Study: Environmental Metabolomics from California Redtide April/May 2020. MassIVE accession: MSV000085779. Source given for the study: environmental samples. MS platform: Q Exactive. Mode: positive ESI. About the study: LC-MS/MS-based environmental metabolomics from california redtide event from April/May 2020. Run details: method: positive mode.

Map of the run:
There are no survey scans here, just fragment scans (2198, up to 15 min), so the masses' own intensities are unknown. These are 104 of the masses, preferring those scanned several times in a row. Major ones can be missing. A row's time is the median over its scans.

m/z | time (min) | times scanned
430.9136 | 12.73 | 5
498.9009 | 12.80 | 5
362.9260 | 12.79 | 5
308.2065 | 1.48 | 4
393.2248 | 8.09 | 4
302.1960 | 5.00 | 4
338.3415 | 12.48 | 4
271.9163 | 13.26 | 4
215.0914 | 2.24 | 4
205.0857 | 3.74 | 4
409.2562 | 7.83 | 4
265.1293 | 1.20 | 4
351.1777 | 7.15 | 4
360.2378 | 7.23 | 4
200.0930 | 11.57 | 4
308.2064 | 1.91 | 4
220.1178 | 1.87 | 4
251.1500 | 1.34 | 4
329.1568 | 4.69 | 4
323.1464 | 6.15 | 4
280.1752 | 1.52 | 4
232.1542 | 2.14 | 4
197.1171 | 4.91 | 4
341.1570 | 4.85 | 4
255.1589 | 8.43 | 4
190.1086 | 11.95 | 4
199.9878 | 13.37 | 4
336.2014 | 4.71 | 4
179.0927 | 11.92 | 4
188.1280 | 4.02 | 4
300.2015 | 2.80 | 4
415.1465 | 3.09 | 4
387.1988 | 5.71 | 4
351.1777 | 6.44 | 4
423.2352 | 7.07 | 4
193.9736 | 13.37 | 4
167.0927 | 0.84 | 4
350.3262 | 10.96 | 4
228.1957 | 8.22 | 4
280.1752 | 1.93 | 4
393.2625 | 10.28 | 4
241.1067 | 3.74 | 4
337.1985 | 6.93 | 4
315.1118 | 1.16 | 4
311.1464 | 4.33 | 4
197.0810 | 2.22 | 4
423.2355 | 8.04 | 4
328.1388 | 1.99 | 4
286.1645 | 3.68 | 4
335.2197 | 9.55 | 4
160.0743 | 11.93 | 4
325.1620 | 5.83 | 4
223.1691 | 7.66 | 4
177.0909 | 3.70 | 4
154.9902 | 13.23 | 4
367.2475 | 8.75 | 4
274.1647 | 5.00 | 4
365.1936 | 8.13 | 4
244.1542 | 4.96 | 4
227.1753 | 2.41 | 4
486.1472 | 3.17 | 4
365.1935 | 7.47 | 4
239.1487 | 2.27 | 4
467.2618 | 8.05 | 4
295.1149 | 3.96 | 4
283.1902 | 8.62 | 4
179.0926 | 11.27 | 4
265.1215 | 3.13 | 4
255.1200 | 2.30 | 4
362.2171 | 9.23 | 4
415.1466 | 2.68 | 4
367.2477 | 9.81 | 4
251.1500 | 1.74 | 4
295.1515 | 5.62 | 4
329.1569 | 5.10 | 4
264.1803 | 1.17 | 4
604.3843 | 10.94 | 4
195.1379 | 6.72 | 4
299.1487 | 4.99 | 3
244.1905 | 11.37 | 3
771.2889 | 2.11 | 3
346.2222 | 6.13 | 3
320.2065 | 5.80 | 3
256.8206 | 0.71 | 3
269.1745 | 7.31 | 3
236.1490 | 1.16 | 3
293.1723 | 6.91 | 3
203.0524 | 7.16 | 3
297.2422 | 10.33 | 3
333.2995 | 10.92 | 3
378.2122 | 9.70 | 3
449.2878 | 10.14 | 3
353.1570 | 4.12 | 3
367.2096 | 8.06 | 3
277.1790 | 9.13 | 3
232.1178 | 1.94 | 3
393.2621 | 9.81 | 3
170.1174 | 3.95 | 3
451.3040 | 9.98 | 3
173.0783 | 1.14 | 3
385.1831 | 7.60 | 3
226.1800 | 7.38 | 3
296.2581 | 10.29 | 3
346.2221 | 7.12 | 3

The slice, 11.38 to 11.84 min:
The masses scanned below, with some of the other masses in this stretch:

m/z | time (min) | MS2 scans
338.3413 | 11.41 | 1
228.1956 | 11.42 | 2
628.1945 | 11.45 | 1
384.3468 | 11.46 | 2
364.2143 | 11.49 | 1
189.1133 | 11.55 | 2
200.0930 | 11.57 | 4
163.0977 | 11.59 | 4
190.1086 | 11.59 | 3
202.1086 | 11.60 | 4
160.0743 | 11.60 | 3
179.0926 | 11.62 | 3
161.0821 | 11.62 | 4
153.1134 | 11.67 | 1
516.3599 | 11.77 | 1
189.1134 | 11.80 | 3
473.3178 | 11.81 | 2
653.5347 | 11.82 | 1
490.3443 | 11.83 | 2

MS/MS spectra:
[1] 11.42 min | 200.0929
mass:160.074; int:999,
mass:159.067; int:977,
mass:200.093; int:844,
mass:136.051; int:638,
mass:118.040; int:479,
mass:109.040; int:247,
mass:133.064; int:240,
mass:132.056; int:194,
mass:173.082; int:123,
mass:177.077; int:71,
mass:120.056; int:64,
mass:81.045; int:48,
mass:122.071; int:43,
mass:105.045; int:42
The ion is C10H10N5+. (p = 0.93).
Annotated peaks:
- 81.045 = C4H5N2+
- 105.045 = C6H5N2+ (C4H5N3 lost)
- 118.040 = C6H4N3+ (C4H6N2 lost)
- 120.056 = C6H6N3+ (C4H4N2 lost)
- 122.071 = C6H8N3+ (C4H2N2 lost)
- 132.056 = C7H6N3+ (C3H4N2 lost)
- 133.064 = C7H7N3+•
- 159.067 = C8H7N4+ (C2H3N lost)
- 160.074 = C8H8N4+•
- 173.082 = C9H9N4+ (HCN lost)
- 200.093 = precursor

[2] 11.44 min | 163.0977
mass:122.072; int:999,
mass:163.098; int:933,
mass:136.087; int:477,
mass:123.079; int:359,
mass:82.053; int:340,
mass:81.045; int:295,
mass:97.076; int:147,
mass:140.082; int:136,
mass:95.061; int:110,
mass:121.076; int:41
The ion is C8H11N4+. (p = 1.00).
Annotated peaks:
- 81.045 = C4H5N2+ (C4H6N2 lost)
- 95.061 = C5H7N2+ (C3H4N2 lost)
- 97.076 = C5H9N2+ (C3H2N2 lost)
- 121.076 = C7H9N2+ (CH2N2 lost)
- 122.072 = C6H8N3+ (C2H3N lost)
- 136.087 = C7H10N3+ (HCN lost)
- 163.098 = precursor

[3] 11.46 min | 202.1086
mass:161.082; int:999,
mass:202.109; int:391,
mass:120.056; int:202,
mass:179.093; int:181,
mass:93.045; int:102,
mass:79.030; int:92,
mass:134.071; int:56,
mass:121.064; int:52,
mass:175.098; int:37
The ion is C10H12N5+. (p = 0.99).
Annotated peaks:
- 79.030 = C4H3N2+
- 93.045 = C5H5N2+
- 120.056 = C6H6N3+ (C4H6N2 lost)
- 134.071 = C7H8N3+ (C3H4N2 lost)
- 161.082 = C8H9N4+ (C2H3N lost)
- 202.109 = precursor

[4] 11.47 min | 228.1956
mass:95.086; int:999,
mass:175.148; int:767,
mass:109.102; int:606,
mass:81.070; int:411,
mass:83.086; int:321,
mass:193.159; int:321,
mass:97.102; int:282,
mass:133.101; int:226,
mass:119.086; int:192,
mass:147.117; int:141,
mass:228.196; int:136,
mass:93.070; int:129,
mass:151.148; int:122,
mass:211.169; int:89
The ion is C13H26NO2+. (p = 1.00). Likely class: Fatty Acyls.
Annotated peaks:
- 81.070 = C6H9+
- 83.086 = C6H11+
- 93.070 = C7H9+
- 95.086 = C7H11+
- 97.102 = C7H13+
- 109.102 = C8H13+
- 119.086 = C9H11+
- 133.101 = C10H13+
- 147.117 = C11H15+
- 151.148 = C11H19+ (C2H7NO2 lost)
- 175.148 = C13H19+ (2 H2O + NH3 lost)
- 193.159 = C13H21O+ (H2O + NH3 lost)
- 211.169 = C13H23O2+ (NH3 lost)
- 228.196 = precursor

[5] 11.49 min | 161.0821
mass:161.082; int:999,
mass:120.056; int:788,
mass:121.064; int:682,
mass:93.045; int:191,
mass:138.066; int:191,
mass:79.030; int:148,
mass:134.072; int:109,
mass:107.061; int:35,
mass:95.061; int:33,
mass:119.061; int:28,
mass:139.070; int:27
The ion is C8H9N4+. (p = 1.00).
Annotated peaks:
- 79.030 = C4H3N2+ (C4H6N2 lost)
- 93.045 = C5H5N2+ (C3H4N2 lost)
- 95.061 = C5H7N2+ (C3H2N2 lost)
- 107.061 = C6H7N2+ (C2H2N2 lost)
- 120.056 = C6H6N3+ (C2H3N lost)
- 121.064 = C6H7N3+•
- 134.072 = C7H8N3+ (HCN lost)
- 161.082 = precursor

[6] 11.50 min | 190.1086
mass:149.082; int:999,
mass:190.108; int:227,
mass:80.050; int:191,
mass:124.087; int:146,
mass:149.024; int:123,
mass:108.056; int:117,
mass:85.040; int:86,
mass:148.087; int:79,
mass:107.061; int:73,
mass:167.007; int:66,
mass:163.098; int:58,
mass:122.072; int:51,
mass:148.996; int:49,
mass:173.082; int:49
The ion is C9H12N5+. (p = 0.99).
Annotated peaks:
- 80.050 = C5H6N+
- 107.061 = C6H7N2+ (C3H5N3 lost)
- 108.056 = C5H6N3+ (C4H6N2 lost)
- 122.072 = C6H8N3+ (C3H4N2 lost)
- 124.087 = C6H10N3+ (C3H2N2 lost)
- 148.087 = C8H10N3+ (CH2N2 lost)
- 149.082 = C7H9N4+ (C2H3N lost)
- 163.098 = C8H11N4+ (HCN lost)
- 173.082 = C9H9N4+ (NH3 lost)
- 190.108 = precursor

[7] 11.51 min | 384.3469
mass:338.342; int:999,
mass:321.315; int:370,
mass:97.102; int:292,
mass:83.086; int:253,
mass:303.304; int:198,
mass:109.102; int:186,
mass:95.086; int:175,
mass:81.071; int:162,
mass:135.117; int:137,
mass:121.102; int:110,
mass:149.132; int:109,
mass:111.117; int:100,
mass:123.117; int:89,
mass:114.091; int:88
Ion C23H46NO3+, likely [M+H]+ of C23H45NO3; structure open. (p = 0.98).
Chance of each structure for C23H45NO3 [M+H]+:
- 23-amino-23-oxotricosanoic acid, NC(=O)CCCCCCCCCCCCCCCCCCCCCC(=O)O: 14%
- something else: 86%
Annotated peaks:
- 81.071 = C6H9+
- 83.086 = C6H11+
- 95.086 = C7H11+
- 97.102 = C7H13+
- 109.102 = C8H13+
- 111.117 = C8H15+
- 114.091 = C6H12NO+
- 123.117 = C9H15+
- 135.117 = C10H15+
- 149.132 = C11H17+
- 321.315 = C22H41O+ (CH5NO2 lost)
- 338.342 = C22H44NO+ (CH2O2 lost)

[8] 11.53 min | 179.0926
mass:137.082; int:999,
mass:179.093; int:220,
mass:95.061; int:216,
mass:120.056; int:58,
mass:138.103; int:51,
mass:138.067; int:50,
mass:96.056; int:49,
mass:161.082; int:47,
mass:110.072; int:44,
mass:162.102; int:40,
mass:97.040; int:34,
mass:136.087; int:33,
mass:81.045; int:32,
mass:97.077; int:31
The ion is C8H11N4O+. (p = 0.96).
Annotated peaks:
- 95.061 = C5H7N2+ (C3H4N2O lost)
- 96.056 = C4H6N3+ (C4H5NO lost)
- 110.072 = C5H8N3+ (C3H3NO lost)
- 120.056 = C6H6N3+ (C2H5NO lost)
- 137.082 = C6H9N4+ (C2H2O lost)
- 138.067 = C6H8N3O+ (C2H3N lost)
- 161.082 = C8H9N4+ (H2O lost)
- 179.093 = precursor

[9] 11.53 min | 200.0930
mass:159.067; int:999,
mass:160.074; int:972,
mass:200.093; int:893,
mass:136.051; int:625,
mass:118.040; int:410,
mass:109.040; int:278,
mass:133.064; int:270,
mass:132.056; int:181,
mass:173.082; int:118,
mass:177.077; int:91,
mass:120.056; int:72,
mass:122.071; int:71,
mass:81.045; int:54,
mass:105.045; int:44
The ion is C10H10N5+. (p = 0.93).
Annotated peaks:
- 81.045 = C4H5N2+
- 105.045 = C6H5N2+ (C4H5N3 lost)
- 118.040 = C6H4N3+ (C4H6N2 lost)
- 120.056 = C6H6N3+ (C4H4N2 lost)
- 122.071 = C6H8N3+ (C4H2N2 lost)
- 132.056 = C7H6N3+ (C3H4N2 lost)
- 133.064 = C7H7N3+•
- 159.067 = C8H7N4+ (C2H3N lost)
- 160.074 = C8H8N4+•
- 173.082 = C9H9N4+ (HCN lost)
- 200.093 = precursor

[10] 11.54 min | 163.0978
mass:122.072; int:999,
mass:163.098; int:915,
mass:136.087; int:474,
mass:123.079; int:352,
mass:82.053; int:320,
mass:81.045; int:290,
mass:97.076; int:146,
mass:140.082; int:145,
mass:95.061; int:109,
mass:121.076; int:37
The ion is C8H11N4+. (p = 1.00).
Annotated peaks:
- 81.045 = C4H5N2+ (C4H6N2 lost)
- 95.061 = C5H7N2+ (C3H4N2 lost)
- 97.076 = C5H9N2+ (C3H2N2 lost)
- 122.072 = C6H8N3+ (C2H3N lost)
- 136.087 = C7H10N3+ (HCN lost)
- 163.098 = precursor

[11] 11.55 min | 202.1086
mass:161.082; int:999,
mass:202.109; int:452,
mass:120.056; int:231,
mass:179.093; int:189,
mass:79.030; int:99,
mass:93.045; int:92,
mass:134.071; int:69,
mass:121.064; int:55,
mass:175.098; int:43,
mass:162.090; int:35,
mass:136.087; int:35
The ion is C10H12N5+. (p = 0.99).
Annotated peaks:
- 79.030 = C4H3N2+
- 93.045 = C5H5N2+
- 120.056 = C6H6N3+ (C4H6N2 lost)
- 134.071 = C7H8N3+ (C3H4N2 lost)
- 161.082 = C8H9N4+ (C2H3N lost)
- 175.098 = C9H11N4+ (HCN lost)
- 202.109 = precursor

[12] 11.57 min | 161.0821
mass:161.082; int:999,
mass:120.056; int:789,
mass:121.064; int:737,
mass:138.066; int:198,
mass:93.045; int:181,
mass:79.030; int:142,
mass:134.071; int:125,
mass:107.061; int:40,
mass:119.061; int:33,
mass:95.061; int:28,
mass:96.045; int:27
The ion is C8H9N4+. (p = 1.00).
Annotated peaks:
- 79.030 = C4H3N2+ (C4H6N2 lost)
- 93.045 = C5H5N2+ (C3H4N2 lost)
- 107.061 = C6H7N2+ (C2H2N2 lost)
- 119.061 = C7H7N2+ (CH2N2 lost)
- 120.056 = C6H6N3+ (C2H3N lost)
- 121.064 = C6H7N3+•
- 134.071 = C7H8N3+ (HCN lost)
- 161.082 = precursor

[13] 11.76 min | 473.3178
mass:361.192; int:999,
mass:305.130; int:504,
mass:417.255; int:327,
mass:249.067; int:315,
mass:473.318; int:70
Ion C29H46O3P+, likely [M+H]+ of C29H45O3P; structure open. (p = 0.93). Likely class: Benzene and substituted derivatives.
Chance of each structure for C29H45O3P [M+H]+:
- CC(C)(C)c1ccc(OP(C)(=O)Oc2ccc(C(C)(C)C)cc2C(C)(C)C)c(C(C)(C)C)c1: 25%
- bis(2,4-ditert-butylphenyl) methyl phosphite, COP(Oc1ccc(C(C)(C)C)cc1C(C)(C)C)Oc1ccc(C(C)(C)C)cc1C(C)(C)C: 14%
- Cc1cc(C(C)(C)C)c(OP(O)Oc2ccc(C(C)(C)C)cc2C(C)(C)C)c(C(C)(C)C)c1: 11%
- something else: 50%
Annotated peaks:
- 249.067 = C13H14O3P+
- 305.130 = C17H22O3P+
- 417.255 = C25H38O3P+ (C4H8 lost)
- 473.318 = precursor

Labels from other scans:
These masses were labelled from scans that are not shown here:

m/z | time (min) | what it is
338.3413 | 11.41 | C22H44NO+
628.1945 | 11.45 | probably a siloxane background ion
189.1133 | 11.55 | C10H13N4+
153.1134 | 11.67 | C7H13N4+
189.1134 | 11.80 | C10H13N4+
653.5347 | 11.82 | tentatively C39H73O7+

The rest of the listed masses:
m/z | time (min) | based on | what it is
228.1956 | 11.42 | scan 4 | C13H26NO2+
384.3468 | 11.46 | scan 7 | probably C23H45NO3 [M+H]+
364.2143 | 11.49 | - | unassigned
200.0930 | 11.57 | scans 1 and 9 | C10H10N5+
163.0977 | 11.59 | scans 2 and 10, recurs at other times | C8H11N4+ (perhaps background, or a peak's tail)
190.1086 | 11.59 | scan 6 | C9H12N5+
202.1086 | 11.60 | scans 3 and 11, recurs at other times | C10H12N5+ (perhaps background, or a peak's tail)
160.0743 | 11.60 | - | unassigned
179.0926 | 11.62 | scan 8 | C8H11N4O+
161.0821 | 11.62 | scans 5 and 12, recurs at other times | C8H9N4+ (perhaps background, or a peak's tail)
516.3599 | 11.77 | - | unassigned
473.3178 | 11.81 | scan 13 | probably C29H45O3P [M+H]+
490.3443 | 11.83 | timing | probably [M+NH4]+ of the molecule that gives 473.3178 (C29H45O3P)

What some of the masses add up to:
- At 11.81 min, 2 masses probably come from one molecule, C29H45O3P: 473.3178 [M+H]+ and 490.3443 [M+NH4]+.